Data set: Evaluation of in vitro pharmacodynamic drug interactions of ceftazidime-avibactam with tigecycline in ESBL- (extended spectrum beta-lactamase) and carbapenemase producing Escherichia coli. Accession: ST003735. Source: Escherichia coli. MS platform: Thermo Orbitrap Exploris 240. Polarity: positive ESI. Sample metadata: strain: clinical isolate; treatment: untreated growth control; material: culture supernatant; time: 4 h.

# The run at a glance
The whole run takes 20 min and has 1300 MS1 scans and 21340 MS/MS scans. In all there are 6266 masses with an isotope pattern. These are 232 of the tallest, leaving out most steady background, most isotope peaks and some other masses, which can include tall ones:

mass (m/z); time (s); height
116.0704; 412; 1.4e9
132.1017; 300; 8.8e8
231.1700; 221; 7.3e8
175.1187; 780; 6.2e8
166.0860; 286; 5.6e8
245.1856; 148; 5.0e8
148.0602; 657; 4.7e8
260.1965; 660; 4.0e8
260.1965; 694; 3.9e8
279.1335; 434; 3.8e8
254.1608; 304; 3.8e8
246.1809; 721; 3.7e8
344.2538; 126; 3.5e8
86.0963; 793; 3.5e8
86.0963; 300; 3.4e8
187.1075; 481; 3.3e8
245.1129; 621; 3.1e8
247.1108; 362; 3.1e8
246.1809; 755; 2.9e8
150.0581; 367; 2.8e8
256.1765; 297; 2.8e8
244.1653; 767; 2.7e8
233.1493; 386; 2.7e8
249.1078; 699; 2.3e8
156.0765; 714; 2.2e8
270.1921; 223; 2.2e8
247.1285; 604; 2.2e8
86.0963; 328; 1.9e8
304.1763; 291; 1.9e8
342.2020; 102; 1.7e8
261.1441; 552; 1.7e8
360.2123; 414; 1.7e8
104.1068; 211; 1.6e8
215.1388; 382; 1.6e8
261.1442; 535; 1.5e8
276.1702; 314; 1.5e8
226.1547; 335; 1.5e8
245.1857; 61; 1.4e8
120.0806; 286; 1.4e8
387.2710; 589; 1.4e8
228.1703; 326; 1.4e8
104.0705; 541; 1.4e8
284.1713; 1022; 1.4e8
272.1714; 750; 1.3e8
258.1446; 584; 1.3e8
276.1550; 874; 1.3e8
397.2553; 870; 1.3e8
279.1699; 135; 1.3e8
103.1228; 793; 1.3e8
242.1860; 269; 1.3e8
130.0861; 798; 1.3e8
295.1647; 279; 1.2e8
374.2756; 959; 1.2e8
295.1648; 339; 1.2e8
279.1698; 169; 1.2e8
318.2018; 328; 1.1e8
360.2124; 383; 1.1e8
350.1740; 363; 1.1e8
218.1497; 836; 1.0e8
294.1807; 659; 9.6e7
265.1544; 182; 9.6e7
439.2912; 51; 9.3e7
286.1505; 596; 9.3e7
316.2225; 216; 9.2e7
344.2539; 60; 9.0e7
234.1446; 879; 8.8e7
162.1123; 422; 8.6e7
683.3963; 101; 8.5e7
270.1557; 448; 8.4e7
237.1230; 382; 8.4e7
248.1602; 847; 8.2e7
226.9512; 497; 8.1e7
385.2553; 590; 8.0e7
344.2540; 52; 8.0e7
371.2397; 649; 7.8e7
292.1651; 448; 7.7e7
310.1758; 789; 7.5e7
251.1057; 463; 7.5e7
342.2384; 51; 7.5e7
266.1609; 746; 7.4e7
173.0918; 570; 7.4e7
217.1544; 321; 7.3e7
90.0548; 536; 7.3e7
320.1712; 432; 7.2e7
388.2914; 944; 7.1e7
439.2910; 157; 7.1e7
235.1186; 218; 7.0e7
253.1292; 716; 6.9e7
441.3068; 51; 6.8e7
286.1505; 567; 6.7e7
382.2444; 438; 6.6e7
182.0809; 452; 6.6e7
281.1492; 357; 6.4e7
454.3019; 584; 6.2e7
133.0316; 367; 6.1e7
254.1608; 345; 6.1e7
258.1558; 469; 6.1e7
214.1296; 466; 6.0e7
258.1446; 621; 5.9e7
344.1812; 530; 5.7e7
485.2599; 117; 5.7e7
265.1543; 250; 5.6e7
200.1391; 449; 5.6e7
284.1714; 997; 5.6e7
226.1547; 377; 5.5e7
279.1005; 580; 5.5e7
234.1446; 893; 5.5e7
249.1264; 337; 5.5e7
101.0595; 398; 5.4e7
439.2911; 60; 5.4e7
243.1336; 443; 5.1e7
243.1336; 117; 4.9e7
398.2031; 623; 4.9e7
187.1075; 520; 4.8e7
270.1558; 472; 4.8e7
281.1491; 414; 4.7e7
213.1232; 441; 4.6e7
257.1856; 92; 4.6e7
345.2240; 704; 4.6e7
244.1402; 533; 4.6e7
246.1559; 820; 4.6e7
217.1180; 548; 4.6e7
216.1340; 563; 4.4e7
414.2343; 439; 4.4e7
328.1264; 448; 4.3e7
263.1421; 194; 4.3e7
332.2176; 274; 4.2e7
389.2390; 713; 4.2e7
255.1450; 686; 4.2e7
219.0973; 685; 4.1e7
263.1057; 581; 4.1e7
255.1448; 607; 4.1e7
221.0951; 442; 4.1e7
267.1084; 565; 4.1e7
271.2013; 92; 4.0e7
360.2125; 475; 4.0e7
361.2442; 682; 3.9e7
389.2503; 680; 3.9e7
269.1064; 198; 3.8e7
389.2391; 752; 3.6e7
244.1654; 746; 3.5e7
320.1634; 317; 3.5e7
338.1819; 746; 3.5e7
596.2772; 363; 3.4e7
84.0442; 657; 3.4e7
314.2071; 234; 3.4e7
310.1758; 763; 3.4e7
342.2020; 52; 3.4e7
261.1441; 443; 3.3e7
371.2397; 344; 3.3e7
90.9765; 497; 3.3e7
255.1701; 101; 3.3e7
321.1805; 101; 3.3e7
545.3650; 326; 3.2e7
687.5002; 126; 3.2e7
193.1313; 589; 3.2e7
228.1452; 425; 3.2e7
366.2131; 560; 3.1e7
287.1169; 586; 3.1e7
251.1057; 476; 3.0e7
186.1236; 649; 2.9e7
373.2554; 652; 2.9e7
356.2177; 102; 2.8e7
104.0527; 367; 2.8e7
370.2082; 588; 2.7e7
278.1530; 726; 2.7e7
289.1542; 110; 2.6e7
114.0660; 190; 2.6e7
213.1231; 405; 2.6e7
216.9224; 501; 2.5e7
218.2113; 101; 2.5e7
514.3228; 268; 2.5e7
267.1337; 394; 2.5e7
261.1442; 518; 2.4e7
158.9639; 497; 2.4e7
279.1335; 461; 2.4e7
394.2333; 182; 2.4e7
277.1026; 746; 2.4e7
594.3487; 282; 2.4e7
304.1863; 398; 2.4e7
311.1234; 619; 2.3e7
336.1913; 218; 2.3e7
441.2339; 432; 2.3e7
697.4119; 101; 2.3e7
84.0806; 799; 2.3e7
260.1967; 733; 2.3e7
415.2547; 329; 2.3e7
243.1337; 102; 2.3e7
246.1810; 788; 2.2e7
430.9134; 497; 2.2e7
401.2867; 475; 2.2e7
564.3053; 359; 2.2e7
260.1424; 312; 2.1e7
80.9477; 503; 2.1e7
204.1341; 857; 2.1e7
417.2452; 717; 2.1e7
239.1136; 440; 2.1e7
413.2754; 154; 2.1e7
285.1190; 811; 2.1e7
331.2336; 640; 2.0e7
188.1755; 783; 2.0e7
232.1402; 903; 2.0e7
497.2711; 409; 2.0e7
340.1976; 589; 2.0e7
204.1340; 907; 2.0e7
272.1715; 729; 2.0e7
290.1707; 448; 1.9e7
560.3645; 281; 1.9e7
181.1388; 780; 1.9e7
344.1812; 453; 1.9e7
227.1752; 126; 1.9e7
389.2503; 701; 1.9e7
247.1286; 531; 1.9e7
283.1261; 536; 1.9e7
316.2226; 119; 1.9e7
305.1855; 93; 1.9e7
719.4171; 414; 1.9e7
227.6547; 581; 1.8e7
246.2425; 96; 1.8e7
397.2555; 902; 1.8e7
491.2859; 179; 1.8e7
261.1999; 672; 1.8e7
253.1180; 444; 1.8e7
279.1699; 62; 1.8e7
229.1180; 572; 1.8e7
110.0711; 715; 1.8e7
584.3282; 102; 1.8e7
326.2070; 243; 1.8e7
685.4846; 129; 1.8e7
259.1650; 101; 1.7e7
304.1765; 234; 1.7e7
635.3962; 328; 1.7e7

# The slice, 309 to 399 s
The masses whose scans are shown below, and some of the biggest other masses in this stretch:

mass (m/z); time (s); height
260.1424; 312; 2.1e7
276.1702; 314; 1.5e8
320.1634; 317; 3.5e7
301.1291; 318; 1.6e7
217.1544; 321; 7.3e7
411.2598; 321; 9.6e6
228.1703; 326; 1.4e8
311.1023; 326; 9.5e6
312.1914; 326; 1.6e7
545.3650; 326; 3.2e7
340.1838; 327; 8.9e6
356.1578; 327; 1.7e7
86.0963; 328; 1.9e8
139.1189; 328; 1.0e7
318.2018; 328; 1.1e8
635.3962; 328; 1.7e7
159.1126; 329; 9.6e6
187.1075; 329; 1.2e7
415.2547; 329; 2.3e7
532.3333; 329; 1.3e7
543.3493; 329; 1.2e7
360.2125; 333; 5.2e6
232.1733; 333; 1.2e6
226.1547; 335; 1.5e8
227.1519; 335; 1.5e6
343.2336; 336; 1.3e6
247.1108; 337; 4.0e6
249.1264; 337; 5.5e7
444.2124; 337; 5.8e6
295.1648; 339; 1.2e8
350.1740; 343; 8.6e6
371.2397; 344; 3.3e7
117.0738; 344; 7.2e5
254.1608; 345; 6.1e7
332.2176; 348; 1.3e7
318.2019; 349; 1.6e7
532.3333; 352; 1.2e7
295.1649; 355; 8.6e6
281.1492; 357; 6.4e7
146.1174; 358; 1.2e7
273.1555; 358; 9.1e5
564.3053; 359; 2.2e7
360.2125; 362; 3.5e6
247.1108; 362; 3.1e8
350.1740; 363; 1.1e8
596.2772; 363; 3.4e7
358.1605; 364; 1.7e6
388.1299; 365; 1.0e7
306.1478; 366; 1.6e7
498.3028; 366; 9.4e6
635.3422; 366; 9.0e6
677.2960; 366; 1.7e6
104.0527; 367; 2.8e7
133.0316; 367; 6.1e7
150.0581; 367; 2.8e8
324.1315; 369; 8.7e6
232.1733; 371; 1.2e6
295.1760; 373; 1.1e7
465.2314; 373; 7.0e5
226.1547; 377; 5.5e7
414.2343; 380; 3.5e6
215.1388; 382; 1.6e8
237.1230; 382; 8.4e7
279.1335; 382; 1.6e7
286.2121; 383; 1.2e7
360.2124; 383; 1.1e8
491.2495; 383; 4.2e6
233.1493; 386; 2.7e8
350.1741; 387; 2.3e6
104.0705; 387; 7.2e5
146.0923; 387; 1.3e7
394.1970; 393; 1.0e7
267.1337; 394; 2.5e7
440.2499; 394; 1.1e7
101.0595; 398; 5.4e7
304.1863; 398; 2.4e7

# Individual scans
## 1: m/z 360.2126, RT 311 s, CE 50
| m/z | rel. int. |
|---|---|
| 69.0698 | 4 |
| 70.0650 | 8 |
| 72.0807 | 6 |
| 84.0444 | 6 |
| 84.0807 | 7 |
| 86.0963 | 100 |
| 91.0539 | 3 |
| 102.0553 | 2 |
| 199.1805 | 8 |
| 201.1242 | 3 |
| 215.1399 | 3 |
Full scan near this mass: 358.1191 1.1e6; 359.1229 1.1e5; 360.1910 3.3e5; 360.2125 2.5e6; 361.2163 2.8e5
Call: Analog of Leu-Glu (CC(C)CC(N)C(=O)NC(CCC(=O)O)C(=O)O); mass difference +99.0684, +C5H9NO. Ion C16H30N3O6+, neutral C16H29N3O6. The link is tentative.
Peaks: m/z 69.0698 C5H9+ | m/z 70.0650 C4H8N+ | m/z 72.0807 C4H10N+ | m/z 84.0444 C4H6NO+ | m/z 84.0807 C5H10N+ | m/z 86.0963 C5H12N+ | m/z 102.0553 C4H8NO2+ | m/z 201.1242 C9H17N2O3+ loss of C7H13NO3

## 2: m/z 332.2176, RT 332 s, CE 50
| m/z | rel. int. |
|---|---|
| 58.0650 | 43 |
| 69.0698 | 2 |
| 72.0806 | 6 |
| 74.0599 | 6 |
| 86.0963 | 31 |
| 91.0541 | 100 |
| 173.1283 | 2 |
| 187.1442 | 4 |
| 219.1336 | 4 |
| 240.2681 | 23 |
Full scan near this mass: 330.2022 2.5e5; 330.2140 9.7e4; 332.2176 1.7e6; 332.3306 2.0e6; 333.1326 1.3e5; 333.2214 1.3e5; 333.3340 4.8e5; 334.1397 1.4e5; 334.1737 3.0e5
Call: Ion C15H30N3O5+, likely [M+H]+ of C15H29N3O5; structure open. This scan alone may not settle the call. The spectrum may be mixed.
Peaks: m/z 58.0650 C3H8N+ | m/z 72.0806 C4H10N+ | m/z 74.0599 C3H8NO+ | m/z 86.0963 C5H12N+ | m/z 91.0541 C7H7+ | m/z 219.1336 C9H19N2O4+ loss of C6H11NO
Structure candidates for C15H29N3O5 [M+H]+, most likely first: Ile-Thr-Val, CCC(C)C(N)C(=O)NC(C(=O)NC(C(=O)O)C(C)C)C(C)O 0.45 | Leu-Thr-Val, CC(C)CC(N)C(=O)NC(C(=O)NC(C(=O)O)C(C)C)C(C)O 0.07 | none of these 0.48

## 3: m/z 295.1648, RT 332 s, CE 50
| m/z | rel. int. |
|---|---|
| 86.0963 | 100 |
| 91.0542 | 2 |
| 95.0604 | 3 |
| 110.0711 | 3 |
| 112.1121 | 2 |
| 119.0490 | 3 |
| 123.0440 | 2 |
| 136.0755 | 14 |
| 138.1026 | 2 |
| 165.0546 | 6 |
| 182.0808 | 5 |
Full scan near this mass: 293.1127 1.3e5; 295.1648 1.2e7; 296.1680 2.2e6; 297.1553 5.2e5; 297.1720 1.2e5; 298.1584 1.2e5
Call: Tentatively H-Leu-Tyr-OH, CC(C)CC(N)C(=O)NC(Cc1ccc(O)cc1)C(=O)O or a related isomer (C15H22N2O4, [M+H]+).
Peaks: m/z 86.0963 C5H12N+ | m/z 136.0755 C8H10NO+ loss of C7H13NO3 | m/z 165.0546 C9H9O3+ loss of C6H14N2O | m/z 182.0808 C9H12NO3+ loss of C6H11NO

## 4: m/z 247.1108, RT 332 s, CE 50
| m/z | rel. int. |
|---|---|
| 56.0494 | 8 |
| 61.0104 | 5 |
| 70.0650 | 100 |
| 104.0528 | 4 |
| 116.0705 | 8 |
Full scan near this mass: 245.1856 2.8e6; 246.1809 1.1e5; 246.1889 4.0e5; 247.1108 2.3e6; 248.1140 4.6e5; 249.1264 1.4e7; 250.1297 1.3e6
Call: Likely Methionylproline, CSCCC(N)C(=O)N1CCCC1C(=O)O or a close isomer (C10H18N2O3S, [M+H]+).
Peaks: m/z 56.0494 C3H6N+ loss of C7H13NO3S | m/z 61.0104 C2H5S+ loss of C8H14N2O3 | m/z 70.0650 C4H8N+ loss of C6H11NO3S | m/z 104.0528 C4H10NS+ loss of C6H9NO3 | m/z 116.0705 C5H10NO2+ loss of C5H9NOS

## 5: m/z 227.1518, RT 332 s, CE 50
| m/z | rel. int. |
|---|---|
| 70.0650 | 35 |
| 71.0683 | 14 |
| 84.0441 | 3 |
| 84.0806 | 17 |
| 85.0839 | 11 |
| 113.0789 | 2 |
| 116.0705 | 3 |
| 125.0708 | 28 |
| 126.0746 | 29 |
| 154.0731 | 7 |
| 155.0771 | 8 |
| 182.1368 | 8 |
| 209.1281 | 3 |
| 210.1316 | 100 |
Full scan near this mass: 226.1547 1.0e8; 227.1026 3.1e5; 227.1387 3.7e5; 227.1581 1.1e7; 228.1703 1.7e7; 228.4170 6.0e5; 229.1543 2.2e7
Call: By mass alone: 125.0708 C6H9N2O+, 84.0806 C5H10N+, 70.0650 C4H8N+. Commonly read as 84.0806 (lysine or pipecolate immonium), 70.0650 (proline immonium), though other structures fit. No formula scored well. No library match. The spectrum may be mixed.

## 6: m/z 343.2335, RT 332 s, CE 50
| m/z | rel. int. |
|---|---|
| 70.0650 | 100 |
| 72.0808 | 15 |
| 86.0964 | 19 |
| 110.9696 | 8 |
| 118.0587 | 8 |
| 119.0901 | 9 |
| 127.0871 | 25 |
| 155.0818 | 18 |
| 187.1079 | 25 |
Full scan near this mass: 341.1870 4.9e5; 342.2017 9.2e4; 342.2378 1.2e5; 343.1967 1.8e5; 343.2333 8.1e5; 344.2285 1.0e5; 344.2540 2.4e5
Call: Ion C16H31N4O4+, likely [M+H]+ of C16H30N4O4; structure open.
Peaks: m/z 70.0650 C4H8N+ | m/z 72.0808 C4H10N+ | m/z 86.0964 C5H12N+ | m/z 127.0871 C6H11N2O+ | m/z 155.0818 C7H11N2O2+ loss of C9H20N2O2 | m/z 187.1079 C8H15N2O3+ loss of C8H16N2O

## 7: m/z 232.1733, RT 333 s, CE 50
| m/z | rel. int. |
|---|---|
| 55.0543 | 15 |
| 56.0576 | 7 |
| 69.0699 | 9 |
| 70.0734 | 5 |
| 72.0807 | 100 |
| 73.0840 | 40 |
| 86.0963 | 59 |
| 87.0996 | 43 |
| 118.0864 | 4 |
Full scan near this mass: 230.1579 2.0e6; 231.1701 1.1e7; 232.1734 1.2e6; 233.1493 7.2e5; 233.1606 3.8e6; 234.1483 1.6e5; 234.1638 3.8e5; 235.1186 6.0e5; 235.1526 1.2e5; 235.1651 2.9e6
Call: Tentatively ValylIsoleucine, CCC(C)C(NC(=O)C(N)C(C)C)C(=O)O or a related isomer (C11H22N2O3, [M+H]+). Likely class: Carboxylic acids and derivatives. What was isolated is the M+1 isotope of that ion.

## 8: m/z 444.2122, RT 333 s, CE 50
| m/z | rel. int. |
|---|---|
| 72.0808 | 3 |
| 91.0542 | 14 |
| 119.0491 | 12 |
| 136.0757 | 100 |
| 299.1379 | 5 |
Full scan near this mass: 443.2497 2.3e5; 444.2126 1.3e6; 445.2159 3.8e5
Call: Likely Tyr-Tyr-Val, CC(C)C(NC(=O)C(Cc1ccc(O)cc1)NC(=O)C(N)Cc1ccc(O)cc1)C(=O)O or a close isomer (C23H29N3O6, [M+H]+).
Peaks: m/z 91.0542 C7H7+ | m/z 119.0491 C8H7O+ | m/z 136.0757 C8H10NO+ | m/z 299.1379 C17H19N2O3+ loss of C6H11NO3

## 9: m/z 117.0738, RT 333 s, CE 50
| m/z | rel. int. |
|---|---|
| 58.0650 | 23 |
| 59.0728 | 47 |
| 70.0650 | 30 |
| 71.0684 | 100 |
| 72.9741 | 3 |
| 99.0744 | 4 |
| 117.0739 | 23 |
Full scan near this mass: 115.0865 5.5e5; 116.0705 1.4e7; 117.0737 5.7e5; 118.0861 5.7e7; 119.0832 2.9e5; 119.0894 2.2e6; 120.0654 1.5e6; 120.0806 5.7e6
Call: Ion formula C5H10NO2+; adduct and structure open. What was isolated is the M+1 isotope of that ion.

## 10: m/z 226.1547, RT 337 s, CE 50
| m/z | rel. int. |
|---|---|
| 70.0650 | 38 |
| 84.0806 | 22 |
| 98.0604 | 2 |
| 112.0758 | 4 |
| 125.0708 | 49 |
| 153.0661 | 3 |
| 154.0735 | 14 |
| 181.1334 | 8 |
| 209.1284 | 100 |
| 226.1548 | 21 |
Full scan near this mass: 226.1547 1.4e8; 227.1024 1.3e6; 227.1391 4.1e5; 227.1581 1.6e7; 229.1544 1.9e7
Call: Ion formula C11H20N3O2+; adduct and structure open.
Peaks: m/z 70.0650 C4H8N+ loss of C7H12N2O2 | m/z 84.0806 C5H10N+ loss of C6H10N2O2 | m/z 125.0708 C6H9N2O+ loss of C5H11NO | m/z 154.0735 C7H10N2O2+• | m/z 181.1334 C10H17N2O+ loss of CH3NO | m/z 209.1284 C11H17N2O2+ loss of NH3 | m/z 226.1548 C11H20N3O2+ (precursor)

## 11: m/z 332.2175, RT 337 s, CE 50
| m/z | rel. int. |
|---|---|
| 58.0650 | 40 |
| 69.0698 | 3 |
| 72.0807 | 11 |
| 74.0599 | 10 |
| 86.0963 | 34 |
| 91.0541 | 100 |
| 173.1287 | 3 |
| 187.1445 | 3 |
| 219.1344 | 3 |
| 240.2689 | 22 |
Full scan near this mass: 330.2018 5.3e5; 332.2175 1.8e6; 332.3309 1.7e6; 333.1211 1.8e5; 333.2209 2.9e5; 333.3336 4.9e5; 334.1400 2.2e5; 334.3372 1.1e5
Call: Ion C15H30N3O5+, likely [M+H]+ of C15H29N3O5; structure open.
Peaks: m/z 58.0650 C3H8N+ | m/z 72.0807 C4H10N+ | m/z 74.0599 C3H8NO+ | m/z 86.0963 C5H12N+ | m/z 91.0541 C7H7+
Structure candidates for C15H29N3O5 [M+H]+, most likely first: Ile-Thr-Val, CCC(C)C(N)C(=O)NC(C(=O)NC(C(=O)O)C(C)C)C(C)O 0.50 | Leu-Thr-Val, CC(C)CC(N)C(=O)NC(C(=O)NC(C(=O)O)C(C)C)C(C)O 0.08 | none of these 0.42

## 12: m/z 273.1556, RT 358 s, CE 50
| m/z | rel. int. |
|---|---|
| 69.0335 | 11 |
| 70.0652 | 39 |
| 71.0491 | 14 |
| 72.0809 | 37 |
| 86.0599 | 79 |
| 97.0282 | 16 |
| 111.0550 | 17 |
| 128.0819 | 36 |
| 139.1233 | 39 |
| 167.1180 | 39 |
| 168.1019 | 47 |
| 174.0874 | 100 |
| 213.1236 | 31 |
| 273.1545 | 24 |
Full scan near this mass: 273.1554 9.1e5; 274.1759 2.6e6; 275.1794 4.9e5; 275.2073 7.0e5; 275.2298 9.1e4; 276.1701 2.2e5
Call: Ion C11H21N4O4+, likely [M+H]+ of C11H20N4O4; structure open. Likely class: Carboxylic acids and derivatives.
Peaks: m/z 69.0335 C4H5O+ | m/z 70.0652 C4H8N+ | m/z 71.0491 C4H7O+ | m/z 72.0809 C4H10N+ | m/z 86.0599 C4H8NO+ loss of C7H13N3O3 | m/z 97.0282 C5H5O2+ loss of C6H16N4O2 | m/z 111.0550 C5H7N2O+ loss of C6H14N2O3 | m/z 128.0819 C5H10N3O+ loss of C6H11NO3 | m/z 139.1233 C8H15N2+ loss of C3H6N2O4 | m/z 167.1180 C9H15N2O+ loss of C2H6N2O3 | m/z 168.1019 C9H14NO2+ loss of C2H7N3O2 | m/z 174.0874 C6H12N3O3+ loss of C5H9NO | m/z 213.1236 C10H17N2O3+ loss of CH4N2O | m/z 273.1545 C11H21N4O4+ (precursor)

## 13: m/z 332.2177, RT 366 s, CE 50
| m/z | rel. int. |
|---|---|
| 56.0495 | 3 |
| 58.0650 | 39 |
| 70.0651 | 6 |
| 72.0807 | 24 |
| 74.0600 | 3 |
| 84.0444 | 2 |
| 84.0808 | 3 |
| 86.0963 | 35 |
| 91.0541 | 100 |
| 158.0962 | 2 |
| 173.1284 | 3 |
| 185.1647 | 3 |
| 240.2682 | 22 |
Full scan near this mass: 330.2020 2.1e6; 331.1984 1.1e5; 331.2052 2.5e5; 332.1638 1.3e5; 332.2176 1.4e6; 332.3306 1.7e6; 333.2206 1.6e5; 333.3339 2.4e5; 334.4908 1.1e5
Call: Ion C15H30N3O5+, likely [M+H]+ of C15H29N3O5; structure open. This scan alone may not settle the call. The spectrum may be mixed.
Peaks: m/z 58.0650 C3H8N+ | m/z 70.0651 C4H8N+ | m/z 72.0807 C4H10N+ | m/z 86.0963 C5H12N+ | m/z 91.0541 C7H7+
Structure candidates for C15H29N3O5 [M+H]+, most likely first: Ile-Thr-Val, CCC(C)C(N)C(=O)NC(C(=O)NC(C(=O)O)C(C)C)C(C)O 0.45 | Leu-Thr-Val, CC(C)CC(N)C(=O)NC(C(=O)NC(C(=O)O)C(C)C)C(C)O 0.07 | none of these 0.48

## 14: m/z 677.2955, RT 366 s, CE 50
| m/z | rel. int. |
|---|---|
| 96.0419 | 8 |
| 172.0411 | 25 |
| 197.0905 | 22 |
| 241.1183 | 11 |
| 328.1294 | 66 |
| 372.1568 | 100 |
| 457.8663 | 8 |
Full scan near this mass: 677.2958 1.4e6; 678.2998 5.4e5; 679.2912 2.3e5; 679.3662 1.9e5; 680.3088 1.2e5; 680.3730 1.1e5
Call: No formula scored well. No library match.

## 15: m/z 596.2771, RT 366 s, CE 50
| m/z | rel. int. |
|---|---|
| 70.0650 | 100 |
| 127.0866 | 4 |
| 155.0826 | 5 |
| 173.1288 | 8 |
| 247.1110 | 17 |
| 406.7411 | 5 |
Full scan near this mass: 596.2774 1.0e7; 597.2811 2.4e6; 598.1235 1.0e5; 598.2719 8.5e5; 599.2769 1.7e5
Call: By mass alone: 173.1288 C8H17N2O2+, 70.0650 C4H8N+. Commonly read as 70.0650 (proline immonium), though other structures fit. No formula scored well. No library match.

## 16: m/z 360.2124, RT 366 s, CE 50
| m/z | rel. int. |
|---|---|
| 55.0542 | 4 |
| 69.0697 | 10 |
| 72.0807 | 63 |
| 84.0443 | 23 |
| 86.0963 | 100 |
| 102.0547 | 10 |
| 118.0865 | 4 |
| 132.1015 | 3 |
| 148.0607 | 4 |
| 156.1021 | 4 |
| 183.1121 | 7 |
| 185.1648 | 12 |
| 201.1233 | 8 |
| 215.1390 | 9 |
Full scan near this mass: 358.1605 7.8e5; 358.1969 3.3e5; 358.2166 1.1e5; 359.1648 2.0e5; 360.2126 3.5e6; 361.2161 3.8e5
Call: Tentatively Glu-Val-Leu, CC(C)CC(NC(=O)C(NC(=O)C(N)CCC(=O)O)C(C)C)C(=O)O or a related isomer (C16H29N3O6, [M+H]+).
Peaks: m/z 55.0542 C4H7+ | m/z 69.0697 C5H9+ | m/z 72.0807 C4H10N+ | m/z 84.0443 C4H6NO+ | m/z 86.0963 C5H12N+ | m/z 102.0547 C4H8NO2+ | m/z 148.0607 C5H10NO4+ | m/z 183.1121 C9H15N2O2+ loss of C7H15NO4 | m/z 185.1648 C10H21N2O+ loss of C6H9NO5 | m/z 201.1233 C9H17N2O3+ loss of C7H13NO3 | m/z 215.1390 C10H19N2O3+ loss of C6H11NO3

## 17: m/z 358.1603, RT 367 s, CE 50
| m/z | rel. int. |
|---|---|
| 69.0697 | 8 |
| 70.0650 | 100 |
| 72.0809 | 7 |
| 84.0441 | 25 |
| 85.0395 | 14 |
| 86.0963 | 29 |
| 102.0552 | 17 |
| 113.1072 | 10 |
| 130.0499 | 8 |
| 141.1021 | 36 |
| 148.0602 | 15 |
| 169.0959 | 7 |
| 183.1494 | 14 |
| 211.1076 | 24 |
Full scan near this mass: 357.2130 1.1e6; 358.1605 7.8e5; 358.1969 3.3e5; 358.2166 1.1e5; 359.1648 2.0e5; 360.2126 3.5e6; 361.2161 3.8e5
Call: Tentative composition C15H24N3O7+.
Peaks: m/z 69.0697 C5H9+ | m/z 70.0650 C4H8N+ | m/z 72.0809 C4H10N+ | m/z 84.0441 C4H6NO+ | m/z 85.0395 C3H5N2O+ | m/z 86.0963 C5H12N+ | m/z 102.0552 C4H8NO2+ | m/z 113.1072 C6H13N2+ | m/z 130.0499 C5H8NO3+ | m/z 141.1021 C7H13N2O+ | m/z 148.0602 C5H10NO4+ | m/z 183.1494 C10H19N2O+ loss of C5H5NO6 | m/z 211.1076 C10H15N2O3+ loss of C5H9NO4

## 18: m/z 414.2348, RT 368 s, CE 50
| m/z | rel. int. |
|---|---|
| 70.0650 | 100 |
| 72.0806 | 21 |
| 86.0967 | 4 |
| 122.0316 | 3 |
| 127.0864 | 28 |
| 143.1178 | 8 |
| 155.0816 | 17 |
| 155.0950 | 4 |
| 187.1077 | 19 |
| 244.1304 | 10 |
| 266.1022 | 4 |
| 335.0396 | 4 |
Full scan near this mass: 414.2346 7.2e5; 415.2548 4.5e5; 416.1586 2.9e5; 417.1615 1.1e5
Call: Tentatively CC(N)C(=O)NC(C(=O)NCC(=O)N1CCCC1C(=O)NC(C)C(=O)O)C(C)C or a related isomer (C18H31N5O6, [M+H]+).
Peaks: m/z 70.0650 C4H8N+ | m/z 72.0806 C4H10N+ | m/z 86.0967 C5H12N+ | m/z 127.0864 C6H11N2O+ | m/z 143.1178 C7H15N2O+ | m/z 155.0816 C7H11N2O2+ | m/z 187.1077 C8H15N2O3+
Structure candidates for C18H31N5O6 [M+H]+, most likely first: CC(N)C(=O)NC(C(=O)NCC(=O)N1CCCC1C(=O)NC(C)C(=O)O)C(C)C 0.39 | CC(NC(=O)C1CCCN1C(=O)CNC(=O)C(C)NC(=O)C(N)C(C)C)C(=O)O (in silico) 0.03 | none of these 0.58

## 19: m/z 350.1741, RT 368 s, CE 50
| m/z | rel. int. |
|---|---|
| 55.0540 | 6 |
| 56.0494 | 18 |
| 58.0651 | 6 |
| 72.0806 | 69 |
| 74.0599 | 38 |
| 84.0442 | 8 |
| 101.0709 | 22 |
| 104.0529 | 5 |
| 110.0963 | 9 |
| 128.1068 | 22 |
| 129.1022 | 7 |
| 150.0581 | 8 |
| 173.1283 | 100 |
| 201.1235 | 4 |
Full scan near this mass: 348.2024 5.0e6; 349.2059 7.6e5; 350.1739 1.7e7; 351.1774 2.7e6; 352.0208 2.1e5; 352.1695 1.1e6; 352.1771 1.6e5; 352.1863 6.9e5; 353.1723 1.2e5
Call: Tentatively Thr-Val-Met, CSCCC(NC(=O)C(NC(=O)C(N)C(C)O)C(C)C)C(=O)O or a related isomer (C14H27N3O5S, [M+H]+).
Peaks: m/z 55.0540 C4H7+ | m/z 56.0494 C3H6N+ | m/z 58.0651 C3H8N+ | m/z 72.0806 C4H10N+ | m/z 74.0599 C3H8NO+ | m/z 84.0442 C4H6NO+ | m/z 101.0709 C4H9N2O+ | m/z 104.0529 C4H10NS+ | m/z 110.0963 C7H12N+ | m/z 128.1068 C7H14NO+ | m/z 129.1022 C6H13N2O+ | m/z 150.0581 C5H12NO2S+ | m/z 173.1283 C8H17N2O2+ loss of C6H11NO3S | m/z 201.1235 C9H17N2O3+ loss of C5H11NO2S

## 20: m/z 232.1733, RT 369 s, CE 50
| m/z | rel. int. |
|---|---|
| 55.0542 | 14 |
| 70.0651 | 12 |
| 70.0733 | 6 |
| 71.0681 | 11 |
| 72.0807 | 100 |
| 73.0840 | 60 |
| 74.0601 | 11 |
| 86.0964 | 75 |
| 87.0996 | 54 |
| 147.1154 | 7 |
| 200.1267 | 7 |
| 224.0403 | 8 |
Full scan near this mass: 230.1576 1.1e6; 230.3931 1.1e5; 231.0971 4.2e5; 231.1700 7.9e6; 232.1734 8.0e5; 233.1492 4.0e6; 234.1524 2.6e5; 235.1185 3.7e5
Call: Tentatively ValylIsoleucine, CCC(C)C(NC(=O)C(N)C(C)C)C(=O)O or a related isomer (C11H22N2O3, [M+H]+). Likely class: Carboxylic acids and derivatives. What was isolated is the M+1 isotope of that ion.

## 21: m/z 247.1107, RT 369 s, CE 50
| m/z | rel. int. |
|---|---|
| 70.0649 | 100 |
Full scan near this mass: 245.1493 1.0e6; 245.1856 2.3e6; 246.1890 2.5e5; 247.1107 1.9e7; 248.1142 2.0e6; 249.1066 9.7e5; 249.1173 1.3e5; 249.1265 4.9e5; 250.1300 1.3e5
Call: Ion C10H19N2O3S+, likely [M+H]+ of C10H18N2O3S; structure open. Likely class: Carboxylic acids and derivatives.
Peaks: m/z 70.0649 C4H8N+ loss of C6H11NO3S

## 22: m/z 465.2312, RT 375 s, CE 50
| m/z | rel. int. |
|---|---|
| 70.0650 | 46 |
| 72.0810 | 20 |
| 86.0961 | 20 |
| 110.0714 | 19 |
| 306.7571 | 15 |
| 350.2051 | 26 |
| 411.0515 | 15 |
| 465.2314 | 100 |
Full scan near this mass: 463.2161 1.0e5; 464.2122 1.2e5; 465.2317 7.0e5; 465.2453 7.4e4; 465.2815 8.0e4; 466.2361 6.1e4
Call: Ion C20H34N4NaO7+, likely [M+Na]+ of C20H34N4O7; structure open. Another ion of the same compound would help confirm this.
Peaks: m/z 70.0650 C4H8N+ | m/z 72.0810 C4H10N+ | m/z 86.0961 C5H12N+ | m/z 110.0714 C5H8N3+ | m/z 350.2051 C16H29N3NaO4+ loss of C4H5NO3 | m/z 465.2314 C20H34N4NaO7+ (precursor)

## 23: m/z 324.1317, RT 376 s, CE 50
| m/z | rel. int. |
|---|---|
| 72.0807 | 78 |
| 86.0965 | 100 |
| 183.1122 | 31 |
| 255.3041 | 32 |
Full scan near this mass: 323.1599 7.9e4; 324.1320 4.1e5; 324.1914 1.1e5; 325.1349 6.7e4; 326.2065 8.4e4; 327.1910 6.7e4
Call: Ion formula C13H23KN3O4+; adduct and structure open. Another ion of the same compound would help confirm this.
Peaks: m/z 72.0807 C4H10N+ | m/z 86.0965 C5H12N+ | m/z 183.1122 C9H15N2O2+ loss of C4H8KNO2

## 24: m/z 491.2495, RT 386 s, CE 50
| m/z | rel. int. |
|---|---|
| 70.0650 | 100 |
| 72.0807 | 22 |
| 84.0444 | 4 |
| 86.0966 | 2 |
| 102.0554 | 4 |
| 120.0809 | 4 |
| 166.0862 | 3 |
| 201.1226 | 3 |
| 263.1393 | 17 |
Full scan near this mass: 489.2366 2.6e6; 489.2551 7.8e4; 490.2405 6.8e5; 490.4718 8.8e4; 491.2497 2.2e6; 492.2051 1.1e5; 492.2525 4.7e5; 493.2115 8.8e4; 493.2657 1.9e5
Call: Ion formula C24H35N4O7+; adduct and structure open.
Peaks: m/z 70.0650 C4H8N+ | m/z 72.0807 C4H10N+ | m/z 84.0444 C4H6NO+ | m/z 263.1393 C14H19N2O3+

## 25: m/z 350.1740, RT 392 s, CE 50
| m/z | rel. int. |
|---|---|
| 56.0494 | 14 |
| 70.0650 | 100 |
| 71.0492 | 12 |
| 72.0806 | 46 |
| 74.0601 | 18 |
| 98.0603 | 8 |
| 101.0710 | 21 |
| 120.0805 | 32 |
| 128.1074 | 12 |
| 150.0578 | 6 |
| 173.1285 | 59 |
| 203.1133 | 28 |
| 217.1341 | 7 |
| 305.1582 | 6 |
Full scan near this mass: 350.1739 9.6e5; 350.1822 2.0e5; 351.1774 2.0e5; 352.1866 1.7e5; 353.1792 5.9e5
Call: Tentatively Thr-Val-Met, CSCCC(NC(=O)C(NC(=O)C(N)C(C)O)C(C)C)C(=O)O or a related isomer (C14H27N3O5S, [M+H]+).
Peaks: m/z 56.0494 C3H6N+ | m/z 70.0650 C4H8N+ | m/z 71.0492 C4H7O+ | m/z 72.0806 C4H10N+ | m/z 74.0601 C3H8NO+ | m/z 98.0603 C5H8NO+ | m/z 101.0710 C4H9N2O+ | m/z 120.0805 C8H10N+ | m/z 128.1074 C7H14NO+ | m/z 150.0578 C5H12NO2S+ | m/z 173.1285 C8H17N2O2+ loss of C6H11NO3S | m/z 217.1341 C13H17N2O+

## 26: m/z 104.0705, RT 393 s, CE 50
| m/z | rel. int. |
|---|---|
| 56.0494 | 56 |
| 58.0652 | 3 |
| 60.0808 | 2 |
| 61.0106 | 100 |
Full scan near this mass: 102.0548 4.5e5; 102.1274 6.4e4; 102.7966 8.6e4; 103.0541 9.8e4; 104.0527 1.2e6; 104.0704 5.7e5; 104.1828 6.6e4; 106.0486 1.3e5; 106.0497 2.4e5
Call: Ion C4H10NO2+, likely [M+H]+ of C4H9NO2; structure open. Much of the strong signal is not assigned to this ion. The spectrum may be mixed.

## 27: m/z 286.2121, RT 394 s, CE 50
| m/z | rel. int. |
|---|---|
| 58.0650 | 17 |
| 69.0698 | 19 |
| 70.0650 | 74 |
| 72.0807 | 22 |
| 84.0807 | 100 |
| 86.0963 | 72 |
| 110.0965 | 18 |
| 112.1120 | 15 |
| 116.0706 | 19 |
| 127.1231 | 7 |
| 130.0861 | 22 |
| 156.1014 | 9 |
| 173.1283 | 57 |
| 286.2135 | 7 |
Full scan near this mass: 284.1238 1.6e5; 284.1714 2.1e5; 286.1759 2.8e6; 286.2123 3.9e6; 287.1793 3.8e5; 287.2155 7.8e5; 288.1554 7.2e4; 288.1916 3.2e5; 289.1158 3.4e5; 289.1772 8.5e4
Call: Tentative composition C14H28N3O3+. Likely class: Carboxylic acids and derivatives.
Peaks: m/z 58.0650 C3H8N+ | m/z 69.0698 C5H9+ | m/z 70.0650 C4H8N+ | m/z 72.0807 C4H10N+ | m/z 84.0807 C5H10N+ | m/z 86.0963 C5H12N+ | m/z 110.0965 C7H12N+ loss of C7H16N2O3 | m/z 112.1120 C7H14N+ loss of C7H14N2O3 | m/z 116.0706 C5H10NO2+ loss of C9H18N2O | m/z 127.1231 C7H15N2+ loss of C7H13NO3 | m/z 130.0861 C6H12NO2+ loss of C8H16N2O | m/z 156.1014 C8H14NO2+ loss of C6H14N2O | m/z 173.1283 C8H17N2O2+ loss of C6H11NO | m/z 286.2135 C14H28N3O3+ (precursor)

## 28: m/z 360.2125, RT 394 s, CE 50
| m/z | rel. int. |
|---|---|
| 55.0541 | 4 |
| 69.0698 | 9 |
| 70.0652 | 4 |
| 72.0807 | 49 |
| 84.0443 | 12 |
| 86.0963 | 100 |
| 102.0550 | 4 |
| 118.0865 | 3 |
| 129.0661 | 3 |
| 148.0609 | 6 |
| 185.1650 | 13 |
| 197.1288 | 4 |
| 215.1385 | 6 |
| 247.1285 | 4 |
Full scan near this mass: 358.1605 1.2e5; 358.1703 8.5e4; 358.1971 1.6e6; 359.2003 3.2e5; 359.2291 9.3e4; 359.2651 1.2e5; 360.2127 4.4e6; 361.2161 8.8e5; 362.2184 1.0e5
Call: Tentatively Ile-Val-Glu, CCC(C)C(N)C(=O)NC(C(=O)NC(CCC(=O)O)C(=O)O)C(C)C or a related isomer (C16H29N3O6, [M+H]+). Likely class: Polypeptides.
Peaks: m/z 55.0541 C4H7+ | m/z 69.0698 C5H9+ | m/z 70.0652 C4H8N+ | m/z 72.0807 C4H10N+ | m/z 84.0443 C4H6NO+ | m/z 86.0963 C5H12N+ | m/z 102.0550 C4H8NO2+ | m/z 148.0609 C5H10NO4+ | m/z 185.1650 C10H21N2O+ loss of C6H9NO5 | m/z 197.1288 C10H17N2O2+ loss of C6H13NO4 | m/z 215.1385 C10H19N2O3+ loss of C6H11NO3 | m/z 247.1285 C10H19N2O5+ loss of C6H11NO
Structure candidates for C16H29N3O6 [M+H]+, most likely first: Ile-Val-Glu, CCC(C)C(N)C(=O)NC(C(=O)NC(CCC(=O)O)C(=O)O)C(C)C 0.42 | Leu-Val-Glu, CC(C)CC(N)C(=O)NC(C(=O)NC(CCC(=O)O)C(=O)O)C(C)C 0.06 | Val-Ile-Glu, CCC(C)C(NC(=O)C(N)C(C)C)C(=O)NC(CCC(=O)O)C(=O)O 0.04 | none of these 0.48

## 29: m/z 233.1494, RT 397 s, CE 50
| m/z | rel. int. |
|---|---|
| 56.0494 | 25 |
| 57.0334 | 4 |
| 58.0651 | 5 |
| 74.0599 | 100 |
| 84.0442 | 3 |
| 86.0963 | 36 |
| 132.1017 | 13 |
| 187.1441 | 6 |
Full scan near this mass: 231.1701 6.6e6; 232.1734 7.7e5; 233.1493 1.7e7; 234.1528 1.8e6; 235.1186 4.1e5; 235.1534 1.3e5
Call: Ion C10H21N2O4+, likely [M+H]+ of C10H20N2O4; structure open.
Peaks: m/z 56.0494 C3H6N+ loss of C7H15NO4 | m/z 57.0334 C3H5O+ loss of C7H16N2O3 | m/z 58.0651 C3H8N+ loss of C7H13NO4 | m/z 74.0599 C3H8NO+ loss of C7H13NO3 | m/z 86.0963 C5H12N+ loss of C5H9NO4 | m/z 132.1017 C6H14NO2+ loss of C4H7NO2 | m/z 187.1441 C9H19N2O2+ loss of CH2O2

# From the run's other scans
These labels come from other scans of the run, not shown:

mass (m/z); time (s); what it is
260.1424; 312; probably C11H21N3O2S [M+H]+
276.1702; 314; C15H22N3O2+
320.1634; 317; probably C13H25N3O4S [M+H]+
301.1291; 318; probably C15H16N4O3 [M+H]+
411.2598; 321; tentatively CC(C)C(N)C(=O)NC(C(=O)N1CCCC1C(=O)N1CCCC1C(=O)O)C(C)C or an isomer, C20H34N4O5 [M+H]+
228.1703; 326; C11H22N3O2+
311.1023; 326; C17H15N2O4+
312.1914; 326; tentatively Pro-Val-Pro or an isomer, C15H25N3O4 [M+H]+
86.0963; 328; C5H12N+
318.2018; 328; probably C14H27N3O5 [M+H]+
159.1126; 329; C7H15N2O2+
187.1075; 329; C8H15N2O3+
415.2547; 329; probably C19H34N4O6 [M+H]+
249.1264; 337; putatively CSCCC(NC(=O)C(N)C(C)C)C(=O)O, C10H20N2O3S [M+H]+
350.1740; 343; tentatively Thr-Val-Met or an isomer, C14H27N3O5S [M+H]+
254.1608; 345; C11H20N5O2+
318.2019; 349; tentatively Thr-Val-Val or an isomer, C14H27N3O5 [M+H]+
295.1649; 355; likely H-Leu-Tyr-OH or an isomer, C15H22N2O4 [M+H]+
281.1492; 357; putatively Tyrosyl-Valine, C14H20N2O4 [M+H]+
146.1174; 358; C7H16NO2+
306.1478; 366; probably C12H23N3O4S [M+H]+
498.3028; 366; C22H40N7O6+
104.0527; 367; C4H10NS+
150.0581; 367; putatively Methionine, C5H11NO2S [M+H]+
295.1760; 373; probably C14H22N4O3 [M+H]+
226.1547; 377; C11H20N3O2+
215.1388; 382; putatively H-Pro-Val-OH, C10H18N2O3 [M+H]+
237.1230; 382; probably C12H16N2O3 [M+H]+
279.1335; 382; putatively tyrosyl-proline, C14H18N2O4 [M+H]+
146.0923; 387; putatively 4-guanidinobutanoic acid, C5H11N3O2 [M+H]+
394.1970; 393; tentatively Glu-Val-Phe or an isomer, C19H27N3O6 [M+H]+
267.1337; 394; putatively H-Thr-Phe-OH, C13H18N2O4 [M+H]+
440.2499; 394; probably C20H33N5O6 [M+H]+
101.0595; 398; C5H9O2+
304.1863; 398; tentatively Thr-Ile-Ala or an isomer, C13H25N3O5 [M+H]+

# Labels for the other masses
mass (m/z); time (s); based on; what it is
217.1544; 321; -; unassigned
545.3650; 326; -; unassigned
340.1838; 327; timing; probably [M+Na]+ of the molecule that gives 318.2018 (C14H27N3O5)
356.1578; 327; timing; probably [M+K]+ of the molecule that gives 318.2018 (C14H27N3O5)
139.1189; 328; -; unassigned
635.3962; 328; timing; probably [2M+H]+ of the molecule that gives 318.2018 (C14H27N3O5)
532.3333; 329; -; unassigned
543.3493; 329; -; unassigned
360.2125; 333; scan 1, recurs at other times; C16H30N3O6+ (perhaps background, or a peak's tail)
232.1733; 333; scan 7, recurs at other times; perhaps an isotope peak of C11H23N2O3+ (perhaps background, or a peak's tail)
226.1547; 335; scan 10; C11H20N3O2+
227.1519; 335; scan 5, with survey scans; probably an isotope peak of 226.1547
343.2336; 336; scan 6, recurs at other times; probably C16H30N4O4 [M+H]+ (perhaps background, or a peak's tail)
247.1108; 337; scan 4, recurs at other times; likely Methionylproline or an isomer, C10H18N2O3S [M+H]+ (perhaps background, or a peak's tail)
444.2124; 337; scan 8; likely Tyr-Tyr-Val or an isomer, C23H29N3O6 [M+H]+
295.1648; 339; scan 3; tentatively H-Leu-Tyr-OH or an isomer, C15H22N2O4 [M+H]+
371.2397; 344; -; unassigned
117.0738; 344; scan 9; perhaps an isotope peak of C5H10NO2+
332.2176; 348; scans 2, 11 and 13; probably C15H29N3O5 [M+H]+ (the spectrum may be mixed)
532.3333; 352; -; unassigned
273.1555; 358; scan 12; probably C11H20N4O4 [M+H]+
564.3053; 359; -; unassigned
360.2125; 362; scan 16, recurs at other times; tentatively Glu-Val-Leu or an isomer, C16H29N3O6 [M+H]+ (perhaps background, or a peak's tail)
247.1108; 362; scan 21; probably C10H18N2O3S [M+H]+
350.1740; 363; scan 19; tentatively Thr-Val-Met or an isomer, C14H27N3O5S [M+H]+
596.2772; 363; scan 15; unassigned
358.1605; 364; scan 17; tentatively C15H24N3O7+
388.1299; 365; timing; probably [M+K]+ of the molecule that gives 350.1740 (tentatively Thr-Val-Met or an isomer)
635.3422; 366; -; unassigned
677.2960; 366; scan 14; unassigned
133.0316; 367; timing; probably [M+H-NH3]+ of the molecule that gives 150.0581 (putatively Methionine)
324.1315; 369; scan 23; probably C13H23KN3O4+
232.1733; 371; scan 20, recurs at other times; perhaps an isotope peak of C11H23N2O3+ (perhaps background, or a peak's tail)
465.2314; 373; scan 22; probably C20H34N4O7 [M+Na]+
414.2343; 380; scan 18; tentatively CC(N)C(=O)NC(C(=O)NCC(=O)N1CCCC1C(=O)NC(C)C(=O)O)C(C)C or an isomer, C18H31N5O6 [M+H]+
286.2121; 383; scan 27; tentatively C14H28N3O3+
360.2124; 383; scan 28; tentatively Ile-Val-Glu or an isomer, C16H29N3O6 [M+H]+
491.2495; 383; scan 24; C24H35N4O7+
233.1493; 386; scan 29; probably C10H20N2O4 [M+H]+
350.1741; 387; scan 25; tentatively Thr-Val-Met or an isomer, C14H27N3O5S [M+H]+
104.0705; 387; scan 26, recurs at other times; probably C4H9NO2 [M+H]+ (the spectrum may be mixed) (perhaps background, or a peak's tail)

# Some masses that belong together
- At 328 s, 4 masses probably come from one molecule, C14H27N3O5: 318.2018 [M+H]+, 340.1838 [M+Na]+, 356.1578 [M+K]+ and 635.3962 [2M+H]+.
- At 363 s, 2 masses probably come from one molecule, tentatively Thr-Val-Met or an isomer (C14H27N3O5S): 350.1740 [M+H]+ and 388.1299 [M+K]+.
- At 367 s, 2 masses probably come from one molecule, putatively Methionine (C5H11NO2S): 150.0581 [M+H]+ and 133.0316 [M+H-NH3]+.